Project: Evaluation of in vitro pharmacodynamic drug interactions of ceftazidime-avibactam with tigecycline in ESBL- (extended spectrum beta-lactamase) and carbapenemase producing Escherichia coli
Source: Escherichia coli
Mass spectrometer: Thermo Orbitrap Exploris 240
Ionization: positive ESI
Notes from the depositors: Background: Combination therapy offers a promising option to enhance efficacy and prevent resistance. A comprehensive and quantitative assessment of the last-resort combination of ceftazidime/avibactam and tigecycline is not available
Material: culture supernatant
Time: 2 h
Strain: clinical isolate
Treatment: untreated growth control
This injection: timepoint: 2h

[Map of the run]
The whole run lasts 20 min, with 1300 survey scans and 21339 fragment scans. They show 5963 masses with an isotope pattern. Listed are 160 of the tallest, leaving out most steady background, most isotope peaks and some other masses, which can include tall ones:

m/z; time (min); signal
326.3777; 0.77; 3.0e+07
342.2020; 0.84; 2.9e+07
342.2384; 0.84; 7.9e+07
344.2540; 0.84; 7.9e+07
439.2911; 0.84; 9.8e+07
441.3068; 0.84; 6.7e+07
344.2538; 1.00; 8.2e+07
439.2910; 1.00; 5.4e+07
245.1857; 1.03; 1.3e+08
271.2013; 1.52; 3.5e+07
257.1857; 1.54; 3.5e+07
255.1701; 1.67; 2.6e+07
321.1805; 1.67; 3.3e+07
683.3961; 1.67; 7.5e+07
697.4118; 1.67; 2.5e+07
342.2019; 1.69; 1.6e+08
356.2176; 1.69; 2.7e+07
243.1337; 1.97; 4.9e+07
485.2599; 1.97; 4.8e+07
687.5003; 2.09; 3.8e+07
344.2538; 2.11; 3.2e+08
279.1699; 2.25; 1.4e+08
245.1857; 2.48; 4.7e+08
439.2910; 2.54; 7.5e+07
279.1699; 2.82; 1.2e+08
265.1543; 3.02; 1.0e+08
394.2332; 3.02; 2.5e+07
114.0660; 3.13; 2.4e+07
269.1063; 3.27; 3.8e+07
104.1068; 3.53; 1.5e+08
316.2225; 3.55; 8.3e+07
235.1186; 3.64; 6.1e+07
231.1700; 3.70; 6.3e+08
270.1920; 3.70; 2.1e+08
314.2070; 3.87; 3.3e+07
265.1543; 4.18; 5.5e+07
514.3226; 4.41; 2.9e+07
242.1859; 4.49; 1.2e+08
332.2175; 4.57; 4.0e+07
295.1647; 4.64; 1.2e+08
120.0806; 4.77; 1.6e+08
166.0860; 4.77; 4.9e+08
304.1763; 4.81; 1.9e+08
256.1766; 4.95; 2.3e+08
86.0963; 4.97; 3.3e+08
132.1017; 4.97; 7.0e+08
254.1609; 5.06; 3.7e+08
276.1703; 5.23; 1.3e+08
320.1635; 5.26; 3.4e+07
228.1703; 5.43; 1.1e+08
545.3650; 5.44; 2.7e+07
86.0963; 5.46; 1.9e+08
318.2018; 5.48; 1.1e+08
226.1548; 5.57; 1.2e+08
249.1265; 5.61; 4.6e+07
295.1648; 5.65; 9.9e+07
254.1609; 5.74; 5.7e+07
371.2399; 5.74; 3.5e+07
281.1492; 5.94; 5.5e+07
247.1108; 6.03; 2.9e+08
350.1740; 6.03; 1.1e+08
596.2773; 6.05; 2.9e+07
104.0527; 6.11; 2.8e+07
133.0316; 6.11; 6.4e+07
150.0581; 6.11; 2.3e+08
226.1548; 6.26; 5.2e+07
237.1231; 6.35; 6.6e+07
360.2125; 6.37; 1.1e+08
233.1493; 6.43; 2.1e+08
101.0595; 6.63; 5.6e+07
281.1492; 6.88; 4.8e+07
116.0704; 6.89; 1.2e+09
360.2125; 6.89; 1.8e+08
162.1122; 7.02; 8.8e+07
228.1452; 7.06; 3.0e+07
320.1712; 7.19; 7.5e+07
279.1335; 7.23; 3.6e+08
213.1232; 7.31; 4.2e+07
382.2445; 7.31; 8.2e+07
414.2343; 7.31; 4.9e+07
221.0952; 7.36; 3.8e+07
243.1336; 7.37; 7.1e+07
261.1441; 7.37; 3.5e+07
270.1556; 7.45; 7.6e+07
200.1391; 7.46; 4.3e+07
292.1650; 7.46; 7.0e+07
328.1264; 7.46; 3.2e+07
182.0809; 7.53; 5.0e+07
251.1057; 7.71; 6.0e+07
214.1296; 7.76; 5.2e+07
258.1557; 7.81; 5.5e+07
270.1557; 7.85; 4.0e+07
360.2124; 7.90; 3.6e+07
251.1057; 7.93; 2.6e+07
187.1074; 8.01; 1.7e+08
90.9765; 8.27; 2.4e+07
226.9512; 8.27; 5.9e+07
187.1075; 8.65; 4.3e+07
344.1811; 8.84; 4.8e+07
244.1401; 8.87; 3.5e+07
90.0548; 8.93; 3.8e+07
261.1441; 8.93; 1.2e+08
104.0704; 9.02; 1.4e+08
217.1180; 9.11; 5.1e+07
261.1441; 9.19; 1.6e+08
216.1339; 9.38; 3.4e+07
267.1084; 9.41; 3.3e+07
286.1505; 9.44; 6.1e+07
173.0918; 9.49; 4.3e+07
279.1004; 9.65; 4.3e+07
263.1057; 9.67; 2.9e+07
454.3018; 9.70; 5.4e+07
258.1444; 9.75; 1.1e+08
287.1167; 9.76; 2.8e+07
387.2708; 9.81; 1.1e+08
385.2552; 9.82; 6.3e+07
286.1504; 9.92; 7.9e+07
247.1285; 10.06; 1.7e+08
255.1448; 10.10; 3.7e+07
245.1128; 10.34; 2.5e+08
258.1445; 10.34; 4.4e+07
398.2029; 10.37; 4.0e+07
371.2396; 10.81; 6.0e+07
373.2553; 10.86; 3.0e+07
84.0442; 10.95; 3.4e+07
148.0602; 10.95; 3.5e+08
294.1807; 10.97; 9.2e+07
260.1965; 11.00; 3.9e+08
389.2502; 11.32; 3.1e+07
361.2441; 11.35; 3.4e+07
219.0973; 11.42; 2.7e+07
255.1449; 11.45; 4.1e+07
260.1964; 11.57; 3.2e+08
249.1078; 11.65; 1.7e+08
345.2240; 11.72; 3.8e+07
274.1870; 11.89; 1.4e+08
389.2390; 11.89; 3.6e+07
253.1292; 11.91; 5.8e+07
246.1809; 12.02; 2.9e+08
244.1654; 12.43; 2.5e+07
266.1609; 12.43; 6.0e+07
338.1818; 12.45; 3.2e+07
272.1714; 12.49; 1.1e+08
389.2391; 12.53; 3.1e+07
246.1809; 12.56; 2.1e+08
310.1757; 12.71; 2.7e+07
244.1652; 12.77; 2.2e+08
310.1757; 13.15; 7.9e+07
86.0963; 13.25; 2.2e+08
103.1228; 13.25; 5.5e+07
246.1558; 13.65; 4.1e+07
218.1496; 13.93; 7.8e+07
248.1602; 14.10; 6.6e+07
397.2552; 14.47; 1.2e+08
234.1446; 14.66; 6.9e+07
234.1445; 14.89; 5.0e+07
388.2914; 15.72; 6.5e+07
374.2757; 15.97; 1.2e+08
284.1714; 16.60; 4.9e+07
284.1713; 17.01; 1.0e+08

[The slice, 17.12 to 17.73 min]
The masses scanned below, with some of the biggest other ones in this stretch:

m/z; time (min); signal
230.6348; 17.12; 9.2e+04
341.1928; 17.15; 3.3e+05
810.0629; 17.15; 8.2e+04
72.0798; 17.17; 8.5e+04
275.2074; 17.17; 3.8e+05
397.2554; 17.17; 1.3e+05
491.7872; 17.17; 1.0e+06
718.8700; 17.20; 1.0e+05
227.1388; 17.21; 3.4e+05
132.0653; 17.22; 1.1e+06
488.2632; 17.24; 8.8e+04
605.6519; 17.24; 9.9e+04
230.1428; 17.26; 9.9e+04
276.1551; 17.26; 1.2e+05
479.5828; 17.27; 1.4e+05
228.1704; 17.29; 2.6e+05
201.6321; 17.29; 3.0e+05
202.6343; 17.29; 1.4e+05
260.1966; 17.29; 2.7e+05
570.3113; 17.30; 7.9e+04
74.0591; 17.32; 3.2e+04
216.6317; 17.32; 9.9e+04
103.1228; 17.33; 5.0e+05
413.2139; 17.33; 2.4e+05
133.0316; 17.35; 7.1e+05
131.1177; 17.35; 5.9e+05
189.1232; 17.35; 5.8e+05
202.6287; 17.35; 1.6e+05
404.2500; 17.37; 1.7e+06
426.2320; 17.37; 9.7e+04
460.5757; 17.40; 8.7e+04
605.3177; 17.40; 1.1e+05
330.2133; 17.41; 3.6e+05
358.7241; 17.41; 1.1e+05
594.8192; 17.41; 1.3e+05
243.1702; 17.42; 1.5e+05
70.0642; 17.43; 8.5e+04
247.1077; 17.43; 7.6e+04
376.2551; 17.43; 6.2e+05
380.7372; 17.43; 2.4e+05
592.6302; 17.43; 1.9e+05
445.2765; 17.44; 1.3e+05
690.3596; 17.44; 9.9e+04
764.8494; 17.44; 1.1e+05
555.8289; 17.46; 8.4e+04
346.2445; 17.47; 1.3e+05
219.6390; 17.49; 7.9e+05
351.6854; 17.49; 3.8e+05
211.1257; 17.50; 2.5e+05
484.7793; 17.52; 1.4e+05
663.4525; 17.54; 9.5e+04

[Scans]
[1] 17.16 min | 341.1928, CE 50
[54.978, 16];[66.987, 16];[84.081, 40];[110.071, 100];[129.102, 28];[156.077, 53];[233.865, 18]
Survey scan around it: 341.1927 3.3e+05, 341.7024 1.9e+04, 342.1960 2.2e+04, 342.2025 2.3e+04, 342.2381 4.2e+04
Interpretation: Likely formula C14H24N6O4 ([M+H]+, ion C14H25N6O4+).
Peak formulas, by exact mass:
  84.081 = C5H10N+
  110.071 = C5H8N3+
  129.102 = C6H13N2O+
  156.077 = C6H10N3O2+

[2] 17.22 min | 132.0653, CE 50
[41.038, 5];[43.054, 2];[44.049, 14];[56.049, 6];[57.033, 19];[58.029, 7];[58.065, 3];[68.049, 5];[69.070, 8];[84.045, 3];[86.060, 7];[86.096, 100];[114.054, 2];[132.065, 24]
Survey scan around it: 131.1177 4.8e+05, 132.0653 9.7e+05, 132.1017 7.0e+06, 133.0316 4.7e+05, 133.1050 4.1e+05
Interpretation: Composition C5H10NO3+; not identified further. Some main peaks are unassigned, so the spectrum may be mixed. The spectrum may be mixed.

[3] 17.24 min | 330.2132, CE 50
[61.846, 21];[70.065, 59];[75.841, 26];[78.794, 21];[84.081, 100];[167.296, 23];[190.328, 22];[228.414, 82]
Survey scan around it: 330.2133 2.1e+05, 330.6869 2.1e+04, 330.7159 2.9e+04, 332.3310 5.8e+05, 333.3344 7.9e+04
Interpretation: Best ion formula, uncertain: C14H28N5O4+. Some main peaks are unassigned, so the spectrum may be mixed.

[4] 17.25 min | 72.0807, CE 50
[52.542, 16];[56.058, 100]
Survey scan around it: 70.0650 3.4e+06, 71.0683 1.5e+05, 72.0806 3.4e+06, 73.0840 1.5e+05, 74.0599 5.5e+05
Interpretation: Best ion formula, uncertain: C4H10N+. This scan alone may not settle the call. Some main peaks are unassigned, so the spectrum may be mixed.

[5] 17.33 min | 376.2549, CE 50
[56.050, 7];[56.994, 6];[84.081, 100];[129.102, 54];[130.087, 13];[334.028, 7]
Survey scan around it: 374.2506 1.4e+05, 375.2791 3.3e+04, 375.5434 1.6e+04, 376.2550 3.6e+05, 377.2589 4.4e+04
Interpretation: Likely formula C16H33N5O5 ([M+H]+, ion C16H34N5O5+). Class: Polypeptides.
Chance of each structure for C16H33N5O5 [M+H]+:
  lysylthreonyllysine, CC(O)C(NC(=O)C(N)CCCCN)C(=O)NC(CCCCN)C(=O)O, p=0.21
  threonyllysyllysine, CC(O)C(N)C(=O)NC(CCCCN)C(=O)NC(CCCCN)C(=O)O, p=0.06
  other, p=0.73
Peak formulas, by exact mass:
  56.050 = C3H6N+
  84.081 = C5H10N+
  129.102 = C6H13N2O+
  130.087 = C6H12NO2+

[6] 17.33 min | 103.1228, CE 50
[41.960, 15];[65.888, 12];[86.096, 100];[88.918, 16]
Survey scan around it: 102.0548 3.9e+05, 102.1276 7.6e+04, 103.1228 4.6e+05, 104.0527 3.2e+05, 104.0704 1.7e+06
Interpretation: Likely formula C5H14N2 ([M+H]+, ion C5H15N2+).
Peak formulas, by exact mass:
  86.096 = C5H12N+ loss of NH3

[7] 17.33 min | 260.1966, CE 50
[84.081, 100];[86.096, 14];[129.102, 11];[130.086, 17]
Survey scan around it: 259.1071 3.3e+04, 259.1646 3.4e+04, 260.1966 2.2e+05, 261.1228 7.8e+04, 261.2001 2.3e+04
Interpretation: Likely formula C12H25N3O3 ([M+H]+, ion C12H26N3O3+).
Peak formulas, by exact mass:
  84.081 = C5H10N+
  86.096 = C5H12N+
  129.102 = C6H13N2O+
  130.086 = C6H12NO2+

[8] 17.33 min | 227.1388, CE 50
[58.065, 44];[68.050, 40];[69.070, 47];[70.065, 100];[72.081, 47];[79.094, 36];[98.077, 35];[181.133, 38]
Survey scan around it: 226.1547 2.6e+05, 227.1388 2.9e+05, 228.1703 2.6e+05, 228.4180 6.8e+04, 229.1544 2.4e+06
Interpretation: Likely formula C11H18N2O3 ([M+H]+, ion C11H19N2O3+).
Chance of each structure for C11H18N2O3 [M+H]+:
  CCC(C)C(NC(=O)C1=NCCC1)C(=O)O (in silico), p=0.12
  other, p=0.88
Peak formulas, by exact mass:
  58.065 = C3H8N+
  68.050 = C4H6N+
  69.070 = C5H9+
  70.065 = C4H8N+
  72.081 = C4H10N+
  181.133 = C10H17N2O+ loss of CH2O2

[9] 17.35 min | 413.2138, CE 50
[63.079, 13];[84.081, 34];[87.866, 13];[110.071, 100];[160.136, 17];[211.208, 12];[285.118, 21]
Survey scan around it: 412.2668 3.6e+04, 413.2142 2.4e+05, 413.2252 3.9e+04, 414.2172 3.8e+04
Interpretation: Likely formula C17H28N6O6 ([M+H]+, ion C17H29N6O6+). Class: Polypeptides.
Chance of each structure for C17H28N6O6 [M+H]+:
  NCCCCC(N)C(=O)NC(Cc1cnc[nH]1)C(=O)NC(CCC(=O)O)C(=O)O, p=0.46
  other, p=0.54
Peak formulas, by exact mass:
  84.081 = C5H10N+
  110.071 = C5H8N3+

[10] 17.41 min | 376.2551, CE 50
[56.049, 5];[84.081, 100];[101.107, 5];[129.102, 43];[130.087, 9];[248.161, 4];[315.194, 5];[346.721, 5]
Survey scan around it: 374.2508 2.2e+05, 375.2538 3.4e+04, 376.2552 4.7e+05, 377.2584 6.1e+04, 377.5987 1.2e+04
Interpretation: Likely formula C16H33N5O5 ([M+H]+, ion C16H34N5O5+).
Chance of each structure for C16H33N5O5 [M+H]+:
  lysylthreonyllysine, CC(O)C(NC(=O)C(N)CCCCN)C(=O)NC(CCCCN)C(=O)O, p=0.21
  threonyllysyllysine, CC(O)C(N)C(=O)NC(CCCCN)C(=O)NC(CCCCN)C(=O)O, p=0.06
  other, p=0.73
Peak formulas, by exact mass:
  56.049 = C3H6N+
  84.081 = C5H10N+
  101.107 = C5H13N2+
  129.102 = C6H13N2O+
  130.087 = C6H12NO2+

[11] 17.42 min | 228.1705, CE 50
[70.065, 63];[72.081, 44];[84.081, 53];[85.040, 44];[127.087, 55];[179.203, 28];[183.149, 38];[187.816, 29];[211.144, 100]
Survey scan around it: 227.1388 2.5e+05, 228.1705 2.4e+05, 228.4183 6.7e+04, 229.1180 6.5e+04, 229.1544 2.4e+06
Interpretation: Composition C11H22N3O2+; not identified further.
Peak formulas, by exact mass:
  70.065 = C4H8N+
  72.081 = C4H10N+
  84.081 = C5H10N+
  85.040 = C3H5N2O+
  127.087 = C6H11N2O+
  183.149 = C10H19N2O+ loss of CH3NO
  211.144 = C11H19N2O2+ loss of NH3

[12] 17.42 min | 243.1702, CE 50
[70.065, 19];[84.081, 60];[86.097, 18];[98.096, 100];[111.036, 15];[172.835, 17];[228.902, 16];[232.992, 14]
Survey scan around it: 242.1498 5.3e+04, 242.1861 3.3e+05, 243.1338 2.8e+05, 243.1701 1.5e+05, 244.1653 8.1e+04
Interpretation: Composition C12H23N2O3+; not identified further.
Peak formulas, by exact mass:
  70.065 = C4H8N+
  84.081 = C5H10N+
  86.097 = C5H12N+
  98.096 = C6H12N+

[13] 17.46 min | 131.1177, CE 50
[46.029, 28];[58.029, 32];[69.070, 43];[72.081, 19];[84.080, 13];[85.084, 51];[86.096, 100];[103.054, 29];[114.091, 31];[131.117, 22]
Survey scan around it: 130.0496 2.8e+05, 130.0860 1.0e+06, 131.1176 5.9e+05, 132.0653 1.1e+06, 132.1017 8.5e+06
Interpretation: Likely formula C6H14N2O ([M+H]+, ion C6H15N2O+).
Chance of each structure for C6H14N2O [M+H]+:
  N-(5-aminopentyl)formamide, NCCCCCNC=O, p=0.45
  other, p=0.55
Peak formulas, by exact mass:
  46.029 = CH4NO+ loss of C5H11N
  58.029 = C2H4NO+ loss of C4H11N
  69.070 = C5H9+ loss of CH6N2O
  72.081 = C4H10N+ loss of C2H5NO
  84.080 = C5H10N+ loss of CH5NO
  86.096 = C5H12N+ loss of CH3NO
  114.091 = C6H12NO+ loss of NH3
  131.117 = precursor

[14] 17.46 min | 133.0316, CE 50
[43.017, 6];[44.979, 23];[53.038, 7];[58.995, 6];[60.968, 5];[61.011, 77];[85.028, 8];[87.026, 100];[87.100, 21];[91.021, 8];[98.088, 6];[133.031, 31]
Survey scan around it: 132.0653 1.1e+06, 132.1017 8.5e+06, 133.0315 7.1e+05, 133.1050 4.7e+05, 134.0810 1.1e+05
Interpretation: Composition C5H9O2S+; not identified further.
Peak formulas, by exact mass:
  43.017 = C2H3O+ loss of C3H6OS
  44.979 = CHS+ loss of C4H8O2
  53.038 = C4H5+ loss of CH4O2S
  58.995 = C2H3S+ loss of C3H6O2
  61.011 = C2H5S+ loss of C3H4O2
  85.028 = C4H5O2+ loss of CH4S
  87.026 = C4H7S+ loss of CH2O2
  91.021 = C3H7OS+ loss of C2H2O
  133.031 = precursor

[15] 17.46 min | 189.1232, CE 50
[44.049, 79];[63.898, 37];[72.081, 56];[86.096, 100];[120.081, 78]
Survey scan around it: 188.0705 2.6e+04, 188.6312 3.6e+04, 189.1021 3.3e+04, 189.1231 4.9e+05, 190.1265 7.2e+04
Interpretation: Composition C8H17N2O3+; not identified further. May be an in-source fragment.
Peak formulas, by exact mass:
  44.049 = C2H6N+
  72.081 = C4H10N+
  86.096 = C5H12N+

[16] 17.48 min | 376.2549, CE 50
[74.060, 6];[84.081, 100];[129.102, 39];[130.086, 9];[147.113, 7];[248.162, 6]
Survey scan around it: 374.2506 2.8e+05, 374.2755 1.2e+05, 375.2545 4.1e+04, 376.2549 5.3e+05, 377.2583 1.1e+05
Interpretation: Likely formula C16H33N5O5 ([M+H]+, ion C16H34N5O5+). Class: Polypeptides.
Chance of each structure for C16H33N5O5 [M+H]+:
  lysylthreonyllysine, CC(O)C(NC(=O)C(N)CCCCN)C(=O)NC(CCCCN)C(=O)O, p=0.21
  threonyllysyllysine, CC(O)C(N)C(=O)NC(CCCCN)C(=O)NC(CCCCN)C(=O)O, p=0.06
  other, p=0.73
Peak formulas, by exact mass:
  74.060 = C3H8NO+
  84.081 = C5H10N+
  129.102 = C6H13N2O+
  130.086 = C6H12NO2+
  147.113 = C6H15N2O2+

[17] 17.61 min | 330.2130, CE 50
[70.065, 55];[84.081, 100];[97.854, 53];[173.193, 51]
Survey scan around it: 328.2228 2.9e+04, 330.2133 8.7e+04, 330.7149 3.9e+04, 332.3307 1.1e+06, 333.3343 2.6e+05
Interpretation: Likely formula C14H27N5O4 ([M+H]+, ion C14H28N5O4+). This scan alone may not settle the call.
Peak formulas, by exact mass:
  70.065 = C4H8N+
  84.081 = C5H10N+

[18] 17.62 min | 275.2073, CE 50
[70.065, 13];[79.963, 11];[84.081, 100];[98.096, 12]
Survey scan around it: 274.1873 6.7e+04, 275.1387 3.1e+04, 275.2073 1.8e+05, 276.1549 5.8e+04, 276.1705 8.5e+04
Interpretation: Likely formula C12H26N4O3 ([M+H]+, ion C12H27N4O3+).
Peak formulas, by exact mass:
  70.065 = C4H8N+
  84.081 = C5H10N+
  98.096 = C6H12N+

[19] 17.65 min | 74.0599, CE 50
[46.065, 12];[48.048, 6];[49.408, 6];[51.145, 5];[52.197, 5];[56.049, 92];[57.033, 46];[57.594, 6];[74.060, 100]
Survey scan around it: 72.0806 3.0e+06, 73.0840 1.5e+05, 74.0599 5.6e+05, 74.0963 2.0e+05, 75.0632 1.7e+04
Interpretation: Likely formula C3H7NO ([M+H]+, ion C3H8NO+).
Chance of each structure for C3H7NO [M+H]+:
  Aminoacetone, CC(=O)CN, p=0.39
  Propanamide, CCC(N)=O, p=0.09
  2-aminoprop-2-en-1-ol, C=C(N)CO, p=0.03
  other, p=0.49
Peak formulas, by exact mass:
  46.065 = C2H8N+ loss of CO
  56.049 = C3H6N+ loss of H2O
  57.033 = C3H5O+ loss of NH3
  74.060 = precursor

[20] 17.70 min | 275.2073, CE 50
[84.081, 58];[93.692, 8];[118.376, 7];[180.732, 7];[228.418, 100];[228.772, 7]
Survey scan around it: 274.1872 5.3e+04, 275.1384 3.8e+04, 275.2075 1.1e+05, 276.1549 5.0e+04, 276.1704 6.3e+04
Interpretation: Composition C12H27N4O3+; not identified further. This scan alone may not settle the call. Some main peaks are unassigned, so the spectrum may be mixed.

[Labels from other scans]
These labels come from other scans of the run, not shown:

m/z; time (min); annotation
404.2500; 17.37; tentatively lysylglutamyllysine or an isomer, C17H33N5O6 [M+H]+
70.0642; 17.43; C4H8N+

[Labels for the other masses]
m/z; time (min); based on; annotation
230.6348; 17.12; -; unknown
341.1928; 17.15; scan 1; probably C14H24N6O4 [M+H]+
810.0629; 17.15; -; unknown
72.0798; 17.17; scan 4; tentatively C4H10N+ (the spectrum may be mixed)
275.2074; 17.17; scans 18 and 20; probably C12H26N4O3 [M+H]+
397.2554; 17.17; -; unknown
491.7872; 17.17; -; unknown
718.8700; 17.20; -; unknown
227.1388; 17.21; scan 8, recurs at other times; probably C11H18N2O3 [M+H]+ (perhaps background, or a peak's tail)
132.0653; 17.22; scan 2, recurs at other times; probably C5H10NO3+ (the spectrum may be mixed) (perhaps background, or a peak's tail)
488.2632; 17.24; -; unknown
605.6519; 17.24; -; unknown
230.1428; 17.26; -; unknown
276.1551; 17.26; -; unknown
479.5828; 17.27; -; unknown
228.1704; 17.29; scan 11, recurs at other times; C11H22N3O2+ (perhaps background, or a peak's tail)
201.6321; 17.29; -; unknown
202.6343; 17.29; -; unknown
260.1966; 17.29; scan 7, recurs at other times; probably C12H25N3O3 [M+H]+ (perhaps background, or a peak's tail)
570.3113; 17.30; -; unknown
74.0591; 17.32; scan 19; probably C3H7NO [M+H]+
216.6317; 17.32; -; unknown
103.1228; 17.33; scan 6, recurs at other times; probably C5H14N2 [M+H]+ (perhaps background, or a peak's tail)
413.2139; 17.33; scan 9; probably C17H28N6O6 [M+H]+
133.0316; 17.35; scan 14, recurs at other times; C5H9O2S+ (perhaps background, or a peak's tail)
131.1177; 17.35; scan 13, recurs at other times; probably C6H14N2O [M+H]+ (perhaps background, or a peak's tail)
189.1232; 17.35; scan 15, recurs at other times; C8H17N2O3+ (perhaps background, or a peak's tail)
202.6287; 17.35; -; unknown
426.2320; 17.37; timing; probably [M+Na]+ of the molecule that gives 404.2500 (tentatively lysylglutamyllysine or an isomer)
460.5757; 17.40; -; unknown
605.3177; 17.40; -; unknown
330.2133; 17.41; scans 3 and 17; probably C14H27N5O4 [M+H]+
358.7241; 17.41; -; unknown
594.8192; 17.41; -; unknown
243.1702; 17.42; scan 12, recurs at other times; C12H23N2O3+ (perhaps background, or a peak's tail)
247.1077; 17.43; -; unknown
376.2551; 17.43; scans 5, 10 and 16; probably C16H33N5O5 [M+H]+
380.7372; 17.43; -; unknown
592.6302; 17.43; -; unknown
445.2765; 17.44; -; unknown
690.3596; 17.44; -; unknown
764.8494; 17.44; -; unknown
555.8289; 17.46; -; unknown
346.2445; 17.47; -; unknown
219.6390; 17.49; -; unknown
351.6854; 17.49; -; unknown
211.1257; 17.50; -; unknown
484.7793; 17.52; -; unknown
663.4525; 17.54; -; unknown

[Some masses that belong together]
- At 17.37 min, 2 masses probably come from one molecule, tentatively lysylglutamyllysine or an isomer (C17H33N5O6): 404.2500 [M+H]+ and 426.2320 [M+Na]+.